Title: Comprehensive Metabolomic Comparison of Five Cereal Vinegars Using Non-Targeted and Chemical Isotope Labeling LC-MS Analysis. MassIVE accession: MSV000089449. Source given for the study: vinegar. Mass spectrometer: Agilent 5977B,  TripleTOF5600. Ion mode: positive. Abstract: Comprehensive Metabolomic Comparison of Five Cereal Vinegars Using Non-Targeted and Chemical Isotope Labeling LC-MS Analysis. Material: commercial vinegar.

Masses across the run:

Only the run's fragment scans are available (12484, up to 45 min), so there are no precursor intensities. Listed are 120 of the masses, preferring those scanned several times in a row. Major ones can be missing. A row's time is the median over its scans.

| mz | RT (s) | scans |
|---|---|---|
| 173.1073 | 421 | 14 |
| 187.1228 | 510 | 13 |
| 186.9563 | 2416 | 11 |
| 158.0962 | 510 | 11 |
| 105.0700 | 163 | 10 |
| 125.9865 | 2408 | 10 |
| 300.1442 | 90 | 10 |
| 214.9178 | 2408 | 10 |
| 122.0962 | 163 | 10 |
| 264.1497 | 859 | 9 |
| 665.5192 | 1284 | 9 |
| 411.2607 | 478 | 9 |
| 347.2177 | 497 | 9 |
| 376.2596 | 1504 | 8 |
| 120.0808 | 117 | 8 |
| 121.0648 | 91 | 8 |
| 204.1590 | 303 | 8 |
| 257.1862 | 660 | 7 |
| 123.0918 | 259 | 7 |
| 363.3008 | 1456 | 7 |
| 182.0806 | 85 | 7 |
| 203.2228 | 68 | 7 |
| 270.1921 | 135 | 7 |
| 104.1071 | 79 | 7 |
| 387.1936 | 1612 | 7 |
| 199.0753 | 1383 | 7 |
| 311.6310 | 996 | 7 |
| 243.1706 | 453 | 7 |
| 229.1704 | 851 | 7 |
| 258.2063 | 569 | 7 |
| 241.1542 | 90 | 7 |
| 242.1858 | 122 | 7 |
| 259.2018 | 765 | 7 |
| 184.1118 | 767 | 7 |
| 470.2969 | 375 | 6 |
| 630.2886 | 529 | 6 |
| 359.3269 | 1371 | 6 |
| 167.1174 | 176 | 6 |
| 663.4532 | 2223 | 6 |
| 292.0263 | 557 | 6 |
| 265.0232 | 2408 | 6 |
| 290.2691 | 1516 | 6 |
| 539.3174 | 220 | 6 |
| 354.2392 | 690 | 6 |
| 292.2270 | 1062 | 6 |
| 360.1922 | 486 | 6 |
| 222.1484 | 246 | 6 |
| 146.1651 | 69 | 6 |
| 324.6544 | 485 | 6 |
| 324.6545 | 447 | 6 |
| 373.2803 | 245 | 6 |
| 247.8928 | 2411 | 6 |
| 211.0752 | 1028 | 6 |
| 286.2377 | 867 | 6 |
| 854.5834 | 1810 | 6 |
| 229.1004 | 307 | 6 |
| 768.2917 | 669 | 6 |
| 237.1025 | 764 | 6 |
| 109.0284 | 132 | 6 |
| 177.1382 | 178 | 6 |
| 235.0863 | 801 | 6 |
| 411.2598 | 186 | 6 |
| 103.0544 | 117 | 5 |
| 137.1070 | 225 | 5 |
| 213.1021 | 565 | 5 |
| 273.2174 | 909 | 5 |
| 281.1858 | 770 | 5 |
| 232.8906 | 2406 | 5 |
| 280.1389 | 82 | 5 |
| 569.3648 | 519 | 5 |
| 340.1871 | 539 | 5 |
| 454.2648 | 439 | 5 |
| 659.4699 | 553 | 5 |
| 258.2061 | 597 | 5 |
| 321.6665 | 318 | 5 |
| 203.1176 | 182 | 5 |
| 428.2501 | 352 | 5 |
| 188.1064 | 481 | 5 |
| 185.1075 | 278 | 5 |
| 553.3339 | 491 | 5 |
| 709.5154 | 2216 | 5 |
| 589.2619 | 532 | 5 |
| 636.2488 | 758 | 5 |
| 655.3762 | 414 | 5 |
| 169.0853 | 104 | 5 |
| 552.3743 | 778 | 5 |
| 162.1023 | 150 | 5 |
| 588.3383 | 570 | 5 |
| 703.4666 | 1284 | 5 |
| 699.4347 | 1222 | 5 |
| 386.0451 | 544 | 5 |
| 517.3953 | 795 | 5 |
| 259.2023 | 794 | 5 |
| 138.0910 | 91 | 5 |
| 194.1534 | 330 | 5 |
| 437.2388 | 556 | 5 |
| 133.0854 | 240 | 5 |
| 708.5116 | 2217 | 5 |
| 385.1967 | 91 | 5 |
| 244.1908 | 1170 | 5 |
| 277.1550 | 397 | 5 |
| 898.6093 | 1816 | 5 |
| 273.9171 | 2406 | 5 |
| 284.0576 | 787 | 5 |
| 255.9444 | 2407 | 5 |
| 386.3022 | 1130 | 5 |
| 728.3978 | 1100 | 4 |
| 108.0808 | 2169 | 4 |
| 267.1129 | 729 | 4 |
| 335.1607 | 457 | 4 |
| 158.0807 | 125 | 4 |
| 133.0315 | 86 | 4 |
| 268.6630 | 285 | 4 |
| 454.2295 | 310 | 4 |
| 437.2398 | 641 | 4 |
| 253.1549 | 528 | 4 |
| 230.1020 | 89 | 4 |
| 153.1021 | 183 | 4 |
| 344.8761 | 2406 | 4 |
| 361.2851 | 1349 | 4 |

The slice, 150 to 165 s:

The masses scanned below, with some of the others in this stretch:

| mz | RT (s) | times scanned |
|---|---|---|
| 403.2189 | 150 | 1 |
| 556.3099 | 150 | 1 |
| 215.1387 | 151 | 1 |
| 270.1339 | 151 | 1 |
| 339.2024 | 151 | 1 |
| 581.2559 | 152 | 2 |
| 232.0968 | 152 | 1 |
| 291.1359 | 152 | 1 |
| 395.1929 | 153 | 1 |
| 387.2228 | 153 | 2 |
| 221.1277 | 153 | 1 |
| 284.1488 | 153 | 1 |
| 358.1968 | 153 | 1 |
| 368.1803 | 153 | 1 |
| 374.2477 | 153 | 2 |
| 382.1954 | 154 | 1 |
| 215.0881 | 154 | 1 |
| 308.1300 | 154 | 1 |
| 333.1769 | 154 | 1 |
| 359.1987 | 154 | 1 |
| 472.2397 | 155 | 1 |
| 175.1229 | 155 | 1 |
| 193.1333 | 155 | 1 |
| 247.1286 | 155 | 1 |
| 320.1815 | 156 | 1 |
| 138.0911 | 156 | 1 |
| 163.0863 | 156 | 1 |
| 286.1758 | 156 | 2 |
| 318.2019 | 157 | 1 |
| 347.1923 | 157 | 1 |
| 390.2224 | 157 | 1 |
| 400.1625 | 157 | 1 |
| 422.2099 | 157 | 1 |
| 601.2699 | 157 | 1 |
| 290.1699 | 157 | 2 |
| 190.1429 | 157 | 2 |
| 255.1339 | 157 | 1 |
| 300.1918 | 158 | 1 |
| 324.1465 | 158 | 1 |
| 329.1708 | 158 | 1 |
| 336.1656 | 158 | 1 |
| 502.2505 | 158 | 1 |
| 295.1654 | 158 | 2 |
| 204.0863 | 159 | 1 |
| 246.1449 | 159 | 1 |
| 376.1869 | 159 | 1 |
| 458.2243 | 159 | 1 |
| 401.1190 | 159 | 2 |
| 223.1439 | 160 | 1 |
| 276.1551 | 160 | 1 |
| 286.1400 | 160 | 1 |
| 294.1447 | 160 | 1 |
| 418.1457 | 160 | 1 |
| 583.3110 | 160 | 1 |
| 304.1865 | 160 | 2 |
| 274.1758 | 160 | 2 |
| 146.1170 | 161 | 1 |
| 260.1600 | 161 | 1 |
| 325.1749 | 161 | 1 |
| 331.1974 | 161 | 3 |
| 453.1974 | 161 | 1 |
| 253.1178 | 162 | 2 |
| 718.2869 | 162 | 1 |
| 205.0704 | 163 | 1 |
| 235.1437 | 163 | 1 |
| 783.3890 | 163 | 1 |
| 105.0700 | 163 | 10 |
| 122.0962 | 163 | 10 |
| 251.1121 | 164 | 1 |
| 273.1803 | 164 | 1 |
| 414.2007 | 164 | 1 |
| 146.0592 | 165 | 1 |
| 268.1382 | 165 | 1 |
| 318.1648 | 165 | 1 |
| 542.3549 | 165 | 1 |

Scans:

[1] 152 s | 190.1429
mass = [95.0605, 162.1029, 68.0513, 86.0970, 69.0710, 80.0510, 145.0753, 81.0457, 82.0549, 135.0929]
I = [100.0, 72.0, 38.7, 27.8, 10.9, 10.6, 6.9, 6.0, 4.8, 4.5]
Ion formula probably C9H20NO3+. This scan alone may not settle the call. Much of the strong signal is not assigned to this ion.

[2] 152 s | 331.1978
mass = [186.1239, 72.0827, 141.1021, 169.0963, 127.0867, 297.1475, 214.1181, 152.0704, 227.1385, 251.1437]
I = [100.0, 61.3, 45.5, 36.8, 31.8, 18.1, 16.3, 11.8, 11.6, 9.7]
Tentatively Asn-Val-Val, CC(C)C(NC(=O)C(NC(=O)C(N)CC(N)=O)C(C)C)C(=O)O or a related isomer (C14H26N4O5, [M+H]+). Likely class: Polypeptides.
Peak assignments:
m/z 127.0867 C6H11N2O+
m/z 141.1021 C7H13N2O+
m/z 152.0704 C8H10NO2+
m/z 169.0963 C8H13N2O2+
m/z 186.1239 C8H16N3O2+
m/z 214.1181 C9H16N3O3+
m/z 227.1385 C11H19N2O3+

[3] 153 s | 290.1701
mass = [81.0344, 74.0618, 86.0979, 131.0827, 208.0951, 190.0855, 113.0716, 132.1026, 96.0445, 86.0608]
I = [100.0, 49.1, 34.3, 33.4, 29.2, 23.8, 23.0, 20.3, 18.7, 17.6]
C12H24N3O5+; most likely C12H23N3O5 as [M+H]+. No structure assigned.
Peak assignments:
m/z 81.0344 C5H5O+
m/z 86.0608 C4H8NO+
m/z 96.0445 C5H6NO+
m/z 113.0716 C5H9N2O+
m/z 131.0827 C5H11N2O2+
m/z 132.1026 C6H14NO2+
m/z 190.0855 C11H12NO2+

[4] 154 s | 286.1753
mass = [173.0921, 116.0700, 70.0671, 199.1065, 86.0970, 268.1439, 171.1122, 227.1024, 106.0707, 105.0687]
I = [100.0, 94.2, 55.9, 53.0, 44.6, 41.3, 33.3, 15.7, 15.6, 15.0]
C13H24N3O4+; most likely C13H23N3O4 as [M+H]+. No structure assigned.
Peak assignments:
m/z 86.0970 C5H12N+
m/z 105.0687 C8H9+
m/z 116.0700 C5H10NO2+
m/z 171.1122 C8H15N2O2+
m/z 173.0921 C7H13N2O3+
m/z 199.1065 C9H15N2O3+ (loss of C4H9NO)
m/z 227.1024 C10H15N2O4+ (loss of C3H9N)
m/z 268.1439 C13H20N2O4+•
Structure candidates for C13H23N3O4 [M+H]+, most likely first:
0.20 CC(C)CC(N)C(=O)NCC(=O)N1CCCC1C(=O)O
0.17 Ile-Gly-Pro, CCC(C)C(N)C(=O)NCC(=O)N1CCCC1C(=O)O
0.04 Leu-Pro-Gly, CC(C)CC(N)C(=O)N1CCCC1C(=O)NCC(=O)O
0.59 not listed

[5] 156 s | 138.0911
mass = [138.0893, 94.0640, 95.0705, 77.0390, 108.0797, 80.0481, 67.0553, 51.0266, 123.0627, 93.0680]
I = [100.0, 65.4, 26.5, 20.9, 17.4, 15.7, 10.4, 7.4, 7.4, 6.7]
Mass differences fit CH2O to 108.0797. Fragments with one fitting formula: 77.0390 C6H5+, 67.0553 C5H7+. Formula: undetermined. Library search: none.

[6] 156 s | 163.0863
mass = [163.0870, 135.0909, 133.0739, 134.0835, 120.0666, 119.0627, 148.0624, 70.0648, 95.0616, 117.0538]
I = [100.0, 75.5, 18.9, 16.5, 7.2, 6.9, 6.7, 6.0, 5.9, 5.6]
C9H11N2O+; most likely C9H10N2O as [M+H]+. No structure assigned.
Peak assignments:
m/z 70.0648 C4H8N+ (loss of C5H3NO)
m/z 95.0616 C5H7N2+ (loss of C4H4O)
m/z 134.0835 C8H10N2+•
m/z 135.0909 C8H11N2+ (loss of CO)
m/z 163.0870 C9H11N2O+ (precursor)
Structure candidates for C9H10N2O [M+H]+, most likely first:
0.29 2-(furan-2-yl)-4,5-dimethyl-1H-imidazole, Cc1nc(-c2ccco2)[nH]c1C
0.71 not listed

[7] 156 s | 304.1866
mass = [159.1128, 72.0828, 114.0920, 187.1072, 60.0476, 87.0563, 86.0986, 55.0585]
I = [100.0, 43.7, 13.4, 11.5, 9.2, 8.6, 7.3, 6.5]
Ion formula probably C13H26N3O5+. This ion alone may not settle the call.
Peak assignments:
m/z 87.0563 C3H7N2O+
m/z 114.0920 C6H12NO+
m/z 159.1128 C7H15N2O2+
m/z 187.1072 C8H15N2O3+

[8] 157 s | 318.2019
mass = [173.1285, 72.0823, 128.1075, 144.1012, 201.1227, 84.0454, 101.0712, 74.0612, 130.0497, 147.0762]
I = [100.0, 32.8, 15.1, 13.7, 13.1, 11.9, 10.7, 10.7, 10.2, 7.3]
Tentatively Thr-Val-Val, CC(C)C(NC(=O)C(NC(=O)C(N)C(C)O)C(C)C)C(=O)O or a related isomer (C14H27N3O5, [M+H]+). Likely class: Polypeptides.
Peak assignments:
m/z 74.0612 C3H8NO+
m/z 84.0454 C4H6NO+
m/z 101.0712 C4H9N2O+
m/z 128.1075 C7H14NO+
m/z 130.0497 C5H8NO3+
m/z 144.1012 C7H14NO2+
m/z 147.0762 C5H11N2O3+
m/z 173.1285 C8H17N2O2+
m/z 201.1227 C9H17N2O3+

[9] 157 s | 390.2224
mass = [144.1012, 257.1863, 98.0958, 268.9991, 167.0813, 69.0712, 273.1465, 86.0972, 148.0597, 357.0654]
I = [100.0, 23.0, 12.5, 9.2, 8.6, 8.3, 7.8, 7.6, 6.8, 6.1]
C17H32N3O7+; most likely C17H31N3O7 as [M+H]+. No structure assigned. This scan alone may not settle the call.
Peak assignments:
m/z 86.0972 C5H12N+
m/z 98.0958 C6H12N+
m/z 144.1012 C7H14NO2+
m/z 148.0597 C5H10NO4+
m/z 167.0813 C8H11N2O2+
m/z 257.1863 C13H25N2O3+

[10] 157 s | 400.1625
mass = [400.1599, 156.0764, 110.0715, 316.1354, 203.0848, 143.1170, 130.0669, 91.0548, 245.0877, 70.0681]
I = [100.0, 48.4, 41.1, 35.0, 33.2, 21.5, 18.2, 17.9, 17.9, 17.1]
Ion formula probably C19H22N5O5+. This scan alone may not settle the call.
Peak assignments:
m/z 91.0548 C7H7+
m/z 110.0715 C5H8N3+
m/z 143.1170 C7H15N2O+
m/z 156.0764 C6H10N3O2+
m/z 203.0848 C16H11+
m/z 245.0877 C8H13N4O5+
m/z 400.1599 C19H22N5O5+ (precursor)

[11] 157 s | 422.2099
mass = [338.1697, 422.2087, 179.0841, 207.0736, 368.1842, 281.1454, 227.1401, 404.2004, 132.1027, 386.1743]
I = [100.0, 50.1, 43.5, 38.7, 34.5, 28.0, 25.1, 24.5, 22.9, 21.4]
Mass differences fit H2O to 404.2004. Fragments with one fitting formula: 132.1027 C6H14NO2+. Formula: undetermined. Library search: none.

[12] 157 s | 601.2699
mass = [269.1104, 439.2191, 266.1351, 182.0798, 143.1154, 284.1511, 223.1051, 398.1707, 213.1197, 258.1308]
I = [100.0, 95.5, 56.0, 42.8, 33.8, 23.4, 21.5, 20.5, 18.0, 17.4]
Mass differences fit C6H10O5 to 439.2191. Formula: undetermined. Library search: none.

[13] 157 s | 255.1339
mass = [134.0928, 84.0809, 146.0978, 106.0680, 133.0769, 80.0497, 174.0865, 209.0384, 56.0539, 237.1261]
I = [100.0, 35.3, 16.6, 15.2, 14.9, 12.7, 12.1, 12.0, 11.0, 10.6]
Ion formula probably C12H19N2O4+.
Peak assignments:
m/z 80.0497 C5H6N+
m/z 84.0809 C5H10N+
m/z 133.0769 C8H9N2+

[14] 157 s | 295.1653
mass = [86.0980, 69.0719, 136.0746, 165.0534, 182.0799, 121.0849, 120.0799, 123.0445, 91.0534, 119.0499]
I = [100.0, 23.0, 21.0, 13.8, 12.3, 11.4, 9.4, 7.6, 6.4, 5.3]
Composition C15H23N2O4+; not identified further. Much of the strong signal is not assigned to this ion.

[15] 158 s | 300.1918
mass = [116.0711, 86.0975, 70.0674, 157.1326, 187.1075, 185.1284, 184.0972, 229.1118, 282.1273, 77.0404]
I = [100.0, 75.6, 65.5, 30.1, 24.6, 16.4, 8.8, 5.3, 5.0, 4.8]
C14H26N3O4+; most likely C14H25N3O4 as [M+H]+. No structure assigned. Likely class: Carboxylic acids and derivatives.
Peak assignments:
m/z 86.0975 C5H12N+
m/z 116.0711 C5H10NO2+
m/z 157.1326 C8H17N2O+
m/z 184.0972 C9H14NO3+
m/z 185.1284 C9H17N2O2+
m/z 187.1075 C8H15N2O3+
Structure candidates for C14H25N3O4 [M+H]+, most likely first:
0.11 Ala-Ile-Pro, CCC(C)C(NC(=O)C(C)N)C(=O)N1CCCC1C(=O)O
0.09 Ala-Leu-Pro, CC(C)CC(NC(=O)C(C)N)C(=O)N1CCCC1C(=O)O
0.80 not listed

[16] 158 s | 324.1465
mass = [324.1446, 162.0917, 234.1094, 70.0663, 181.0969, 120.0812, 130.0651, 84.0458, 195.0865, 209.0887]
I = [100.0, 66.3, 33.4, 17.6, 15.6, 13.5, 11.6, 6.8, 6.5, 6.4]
Fragments with one fitting formula: 130.0651 C9H8N+, 120.0812 C8H10N+, 70.0663 C4H8N+. Often a marker: 130.0651 (indole methylene), 120.0812 (phenylalanine immonium), 70.0663 (proline immonium); isomers are possible. Formula: undetermined. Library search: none.

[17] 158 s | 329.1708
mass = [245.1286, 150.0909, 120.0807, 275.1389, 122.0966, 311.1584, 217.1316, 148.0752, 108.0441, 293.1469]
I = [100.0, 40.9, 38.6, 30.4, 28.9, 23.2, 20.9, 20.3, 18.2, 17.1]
C15H25N2O6+; most likely C15H24N2O6 as [M+H]+. No structure assigned. Likely class: Organooxygen compounds.
Peak assignments:
m/z 108.0441 C6H6NO+
m/z 120.0807 C8H10N+
m/z 122.0966 C8H12N+
m/z 148.0752 C9H10NO+
m/z 150.0909 C9H12NO+
m/z 245.1286 C14H17N2O2+
m/z 275.1389 C15H19N2O3+ (loss of 3 H2O)
m/z 311.1584 C15H23N2O5+ (loss of H2O)
Structure candidates for C15H24N2O6 [M+H]+, most likely first:
0.12 O=Cc1cccn1CCCCNCC(=O)C(O)C(O)C(O)CO (in silico)
0.88 not listed

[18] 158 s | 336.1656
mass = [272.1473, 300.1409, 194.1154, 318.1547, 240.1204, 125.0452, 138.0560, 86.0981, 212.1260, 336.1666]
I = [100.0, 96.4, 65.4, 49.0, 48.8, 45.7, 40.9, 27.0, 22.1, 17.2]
C14H26NO8+; most likely C14H25NO8 as [M+H]+. No structure assigned. Likely class: Carboxylic acids and derivatives.
Peak assignments:
m/z 125.0452 C3H9O5+
m/z 138.0560 C7H8NO2+
m/z 272.1473 C13H22NO5+ (loss of CH2O2 + H2O)
m/z 318.1547 C14H24NO7+ (loss of H2O)
m/z 336.1666 C14H26NO8+ (precursor)

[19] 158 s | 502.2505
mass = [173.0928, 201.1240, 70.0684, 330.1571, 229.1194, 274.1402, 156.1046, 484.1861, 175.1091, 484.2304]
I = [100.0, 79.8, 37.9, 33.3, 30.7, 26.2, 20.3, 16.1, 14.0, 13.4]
Formula: undetermined. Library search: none.

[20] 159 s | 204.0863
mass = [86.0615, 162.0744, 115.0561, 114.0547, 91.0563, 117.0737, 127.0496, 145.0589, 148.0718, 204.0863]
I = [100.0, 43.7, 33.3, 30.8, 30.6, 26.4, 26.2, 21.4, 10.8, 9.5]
Ion formula probably C8H14NO5+. This ion alone may not settle the call. Much of the strong signal is not assigned to this ion.

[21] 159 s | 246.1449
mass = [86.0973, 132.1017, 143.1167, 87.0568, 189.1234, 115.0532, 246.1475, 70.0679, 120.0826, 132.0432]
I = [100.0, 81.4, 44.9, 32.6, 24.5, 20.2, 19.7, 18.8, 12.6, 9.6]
Composition C10H20N3O4+; not identified further.
Peak assignments:
m/z 86.0973 C5H12N+
m/z 115.0532 C9H7+
m/z 132.0432 C8H6NO+
m/z 132.1017 C6H14NO2+
m/z 143.1167 C7H15N2O+
m/z 189.1234 C8H17N2O3+ (loss of C2H3NO)
m/z 246.1475 C10H20N3O4+ (precursor)

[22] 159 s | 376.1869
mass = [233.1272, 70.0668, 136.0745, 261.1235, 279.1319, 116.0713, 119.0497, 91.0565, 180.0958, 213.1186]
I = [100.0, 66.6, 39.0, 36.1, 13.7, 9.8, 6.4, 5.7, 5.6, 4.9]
C19H26N3O5+; most likely C19H25N3O5 as [M+H]+. No structure assigned.
Peak assignments:
m/z 116.0713 C5H10NO2+
m/z 119.0497 C8H7O+
m/z 136.0745 C8H10NO+
m/z 233.1272 C13H17N2O2+
m/z 261.1235 C14H17N2O3+
m/z 279.1319 C14H19N2O4+ (loss of C5H7NO)
Structure candidates for C19H25N3O5 [M+H]+, most likely first:
0.46 Pro-Tyr-Pro, O=C(NC(Cc1ccc(O)cc1)C(=O)N1CCCC1C(=O)O)C1CCCN1
0.06 Tyr-Pro-Pro, NC(Cc1ccc(O)cc1)C(=O)N1CCCC1C(=O)N1CCCC1C(=O)O
0.48 not listed

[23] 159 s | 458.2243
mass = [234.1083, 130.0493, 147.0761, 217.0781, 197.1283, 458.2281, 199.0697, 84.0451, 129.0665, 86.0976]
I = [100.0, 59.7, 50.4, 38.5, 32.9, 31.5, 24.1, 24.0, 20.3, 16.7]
C19H32N5O8+; most likely C19H31N5O8 as [M+H]+. No structure assigned. Likely class: Polypeptides.
Peak assignments:
m/z 84.0451 C4H6NO+
m/z 86.0976 C5H12N+
m/z 129.0665 C5H9N2O2+
m/z 130.0493 C5H8NO3+
m/z 147.0761 C5H11N2O3+
m/z 197.1283 C10H17N2O2+
m/z 234.1083 C8H16N3O5+
m/z 458.2281 C19H32N5O8+ (precursor)

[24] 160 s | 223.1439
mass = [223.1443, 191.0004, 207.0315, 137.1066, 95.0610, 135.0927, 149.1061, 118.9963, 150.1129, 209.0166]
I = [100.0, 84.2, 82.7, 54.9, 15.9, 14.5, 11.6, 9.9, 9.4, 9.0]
Ion formula probably C12H19N2O2+.

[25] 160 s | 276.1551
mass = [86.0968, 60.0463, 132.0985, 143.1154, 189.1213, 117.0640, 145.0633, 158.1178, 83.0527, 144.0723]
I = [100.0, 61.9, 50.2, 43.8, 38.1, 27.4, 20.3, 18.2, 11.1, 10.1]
Ion formula probably C11H22N3O5+. This scan alone may not settle the call.

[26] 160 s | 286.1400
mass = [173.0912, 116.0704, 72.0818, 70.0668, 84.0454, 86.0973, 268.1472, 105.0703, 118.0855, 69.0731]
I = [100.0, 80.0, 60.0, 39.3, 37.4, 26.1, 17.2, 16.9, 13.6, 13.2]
Tentative formulas, best first: C12H20N3O5+, score 0.85. The first would be C12H19N3O5 as [M+H]+. Assuming C12H20N3O5+: fragment formulas: 173.0912 C7H13N2O3+, 118.0855 C5H12NO2+, 116.0704 C5H10NO2+, 105.0703 C8H9+, 86.0973 C5H12N+, 84.0454 C4H6NO+, 72.0818 C4H10N+. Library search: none.

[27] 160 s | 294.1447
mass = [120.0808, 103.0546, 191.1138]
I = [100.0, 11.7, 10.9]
Likely Phe-Ala-Gly, CC(NC(=O)C(N)Cc1ccccc1)C(=O)NCC(=O)O or a close isomer (C14H19N3O4, [M+H]+). Likely class: Polypeptides.
Peak assignments:
m/z 103.0546 C8H7+
m/z 120.0808 C8H10N+

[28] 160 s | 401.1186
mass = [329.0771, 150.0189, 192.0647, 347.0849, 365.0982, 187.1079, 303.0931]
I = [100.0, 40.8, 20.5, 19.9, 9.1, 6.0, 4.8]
Tentative formulas, best first: C16H21N2O10+, score 0.57. The first would be C16H20N2O10 as [M+H]+. Assuming C16H21N2O10+: fragments: 365.0982 C16H17N2O8+, 329.0771 C16H13N2O6+, 192.0647 C10H10NO3+, 187.1079 C8H15N2O3+, 150.0189 C7H4NO3+. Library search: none.

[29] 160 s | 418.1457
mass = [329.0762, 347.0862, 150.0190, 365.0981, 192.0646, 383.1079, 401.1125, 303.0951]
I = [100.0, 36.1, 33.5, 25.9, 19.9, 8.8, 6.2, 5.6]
Tentative formulas, best first: C16H24N3O10+, score 0.31. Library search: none.

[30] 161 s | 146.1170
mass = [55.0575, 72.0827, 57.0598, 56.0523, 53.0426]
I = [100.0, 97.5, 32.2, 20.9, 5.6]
Composition C7H16NO2+; not identified further. Much of the strong signal is not assigned to this ion.

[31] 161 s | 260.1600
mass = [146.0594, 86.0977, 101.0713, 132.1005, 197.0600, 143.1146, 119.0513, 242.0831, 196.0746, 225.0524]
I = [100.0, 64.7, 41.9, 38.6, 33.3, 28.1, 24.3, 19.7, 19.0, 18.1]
Ion formula probably C11H22N3O4+. This scan alone may not settle the call.

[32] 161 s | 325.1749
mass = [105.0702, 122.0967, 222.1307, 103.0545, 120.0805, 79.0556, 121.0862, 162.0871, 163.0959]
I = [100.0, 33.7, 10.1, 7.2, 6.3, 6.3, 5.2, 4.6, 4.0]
Mass differences fit C8H13NO5 to 122.0967. Fragments with one fitting formula: 122.0967 C8H12N+, 121.0862 C5H13O3+, 120.0805 C8H10N+, 105.0702 C8H9+, 103.0545 C8H7+. Tentative formulas, best first: C16H25N2O5+, score 0.25. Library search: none.

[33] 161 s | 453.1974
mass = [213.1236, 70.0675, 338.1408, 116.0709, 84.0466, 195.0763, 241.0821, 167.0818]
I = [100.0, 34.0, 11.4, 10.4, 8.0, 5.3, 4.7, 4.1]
Composition C20H29N4O8+; not identified further.
Peak assignments:
m/z 116.0709 C5H10NO2+
m/z 167.0818 C8H11N2O2+
m/z 195.0763 C9H11N2O3+
m/z 213.1236 C10H17N2O3+
m/z 241.0821 C10H13N2O5+
Structure candidates for C20H30N4O9 [M+H-H2O]+, most likely first:
0.21 NC(CCC(=O)O)C(=O)NC(CCC(=O)O)C(=O)N1CCCC1C(=O)N1CCCC1C(=O)O (in silico)
0.79 not listed

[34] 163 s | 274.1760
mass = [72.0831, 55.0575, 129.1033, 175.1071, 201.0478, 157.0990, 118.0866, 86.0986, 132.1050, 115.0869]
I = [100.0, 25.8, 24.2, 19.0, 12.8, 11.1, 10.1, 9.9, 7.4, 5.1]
Composition C12H24N3O4+; not identified further. This scan alone may not settle the call. Much of the strong signal is not assigned to this ion.

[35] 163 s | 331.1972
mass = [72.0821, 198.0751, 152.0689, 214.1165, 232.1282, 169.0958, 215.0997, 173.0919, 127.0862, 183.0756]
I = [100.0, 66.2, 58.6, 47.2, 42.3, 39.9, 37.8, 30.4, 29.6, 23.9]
C14H27N4O5+; most likely C14H26N4O5 as [M+H]+. No structure assigned.
Peak assignments:
m/z 127.0862 C6H11N2O+
m/z 173.0919 C7H13N2O3+
m/z 183.0756 C8H11N2O3+
m/z 232.1282 C9H18N3O4+ (loss of C5H9NO)
Structure candidates for C14H26N4O5 [M+H]+, most likely first:
0.34 Val-Asn-Val, CC(C)C(N)C(=O)NC(CC(N)=O)C(=O)NC(C(=O)O)C(C)C
0.66 not listed

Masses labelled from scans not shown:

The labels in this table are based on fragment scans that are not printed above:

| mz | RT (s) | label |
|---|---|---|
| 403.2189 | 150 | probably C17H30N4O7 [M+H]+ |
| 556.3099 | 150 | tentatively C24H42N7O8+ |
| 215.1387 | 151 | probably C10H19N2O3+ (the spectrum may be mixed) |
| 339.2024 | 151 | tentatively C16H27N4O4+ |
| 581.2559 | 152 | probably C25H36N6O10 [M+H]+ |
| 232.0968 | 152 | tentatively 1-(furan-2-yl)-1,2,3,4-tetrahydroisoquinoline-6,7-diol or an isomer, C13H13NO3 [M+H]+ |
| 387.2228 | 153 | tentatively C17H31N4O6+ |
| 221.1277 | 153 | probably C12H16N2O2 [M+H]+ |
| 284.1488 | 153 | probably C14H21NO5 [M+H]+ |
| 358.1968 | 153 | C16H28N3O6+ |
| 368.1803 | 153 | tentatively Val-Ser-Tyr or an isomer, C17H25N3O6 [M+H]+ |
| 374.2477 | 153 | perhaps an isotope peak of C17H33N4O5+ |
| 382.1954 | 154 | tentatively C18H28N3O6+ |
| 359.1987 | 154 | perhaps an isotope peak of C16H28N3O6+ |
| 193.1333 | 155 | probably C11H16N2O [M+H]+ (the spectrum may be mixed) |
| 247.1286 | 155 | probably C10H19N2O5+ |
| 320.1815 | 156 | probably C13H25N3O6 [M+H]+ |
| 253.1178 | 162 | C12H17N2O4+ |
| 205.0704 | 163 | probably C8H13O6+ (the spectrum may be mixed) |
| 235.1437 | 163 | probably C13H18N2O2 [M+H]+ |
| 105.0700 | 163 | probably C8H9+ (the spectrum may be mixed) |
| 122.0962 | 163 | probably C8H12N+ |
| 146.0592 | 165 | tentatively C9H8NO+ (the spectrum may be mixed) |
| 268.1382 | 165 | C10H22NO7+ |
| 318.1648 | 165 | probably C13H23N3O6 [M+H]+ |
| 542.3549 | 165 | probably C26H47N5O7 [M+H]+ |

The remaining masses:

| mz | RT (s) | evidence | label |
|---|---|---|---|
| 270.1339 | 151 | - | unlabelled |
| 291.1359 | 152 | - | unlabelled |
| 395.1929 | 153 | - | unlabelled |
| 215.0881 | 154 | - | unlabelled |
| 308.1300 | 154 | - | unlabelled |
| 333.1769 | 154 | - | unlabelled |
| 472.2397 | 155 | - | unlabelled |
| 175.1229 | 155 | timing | probably [M+H-H2O]+ of the molecule that gives 193.1333 (C11H16N2O) |
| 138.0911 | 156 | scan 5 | unlabelled |
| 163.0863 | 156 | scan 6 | probably C9H10N2O [M+H]+ |
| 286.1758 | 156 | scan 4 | probably C13H23N3O4 [M+H]+ |
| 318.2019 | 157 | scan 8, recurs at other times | tentatively Thr-Val-Val or an isomer, C14H27N3O5 [M+H]+ (perhaps background, or a peak's tail) |
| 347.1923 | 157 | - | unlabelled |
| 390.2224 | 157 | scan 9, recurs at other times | probably C17H31N3O7 [M+H]+ (perhaps background, or a peak's tail) |
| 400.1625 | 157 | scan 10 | tentatively C19H22N5O5+ |
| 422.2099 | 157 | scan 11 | unlabelled |
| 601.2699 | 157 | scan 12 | unlabelled |
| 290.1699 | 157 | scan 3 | probably C12H23N3O5 [M+H]+ |
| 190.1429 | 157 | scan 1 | tentatively C9H20NO3+ (the spectrum may be mixed) |
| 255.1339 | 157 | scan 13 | tentatively C12H19N2O4+ |
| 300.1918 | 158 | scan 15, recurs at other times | probably C14H25N3O4 [M+H]+ (perhaps background, or a peak's tail) |
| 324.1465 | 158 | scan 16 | unlabelled |
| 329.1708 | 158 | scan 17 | probably C15H24N2O6 [M+H]+ |
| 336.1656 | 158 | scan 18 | probably C14H25NO8 [M+H]+ |
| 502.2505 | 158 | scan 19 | unlabelled |
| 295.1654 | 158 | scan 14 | probably C15H23N2O4+ (the spectrum may be mixed) |
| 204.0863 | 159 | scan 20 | tentatively C8H14NO5+ (the spectrum may be mixed) |
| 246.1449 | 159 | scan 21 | C10H20N3O4+ |
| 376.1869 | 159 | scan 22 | probably C19H25N3O5 [M+H]+ |
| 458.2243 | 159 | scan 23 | probably C19H31N5O8 [M+H]+ |
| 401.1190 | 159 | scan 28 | unlabelled |
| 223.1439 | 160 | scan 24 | tentatively C12H19N2O2+ |
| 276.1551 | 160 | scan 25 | tentatively C11H22N3O5+ |
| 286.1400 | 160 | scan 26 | unlabelled |
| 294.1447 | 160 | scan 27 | likely Phe-Ala-Gly or an isomer, C14H19N3O4 [M+H]+ |
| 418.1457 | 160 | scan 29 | unlabelled |
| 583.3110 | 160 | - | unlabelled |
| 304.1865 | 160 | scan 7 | tentatively C13H26N3O5+ |
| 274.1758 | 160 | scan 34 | probably C12H24N3O4+ (the spectrum may be mixed) |
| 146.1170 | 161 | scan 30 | probably C7H16NO2+ (the spectrum may be mixed) |
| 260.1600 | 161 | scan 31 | tentatively C11H22N3O4+ |
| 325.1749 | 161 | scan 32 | unlabelled |
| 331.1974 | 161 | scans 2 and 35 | tentatively Asn-Val-Val or an isomer, C14H26N4O5 [M+H]+ |
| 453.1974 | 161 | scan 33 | C20H29N4O8+ |
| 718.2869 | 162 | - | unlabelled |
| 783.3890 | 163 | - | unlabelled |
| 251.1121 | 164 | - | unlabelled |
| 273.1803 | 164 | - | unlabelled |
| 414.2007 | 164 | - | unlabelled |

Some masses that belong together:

- At 155 s, 2 masses probably come from one molecule, C11H16N2O: 193.1333 [M+H]+ and 175.1229 [M+H-H2O]+.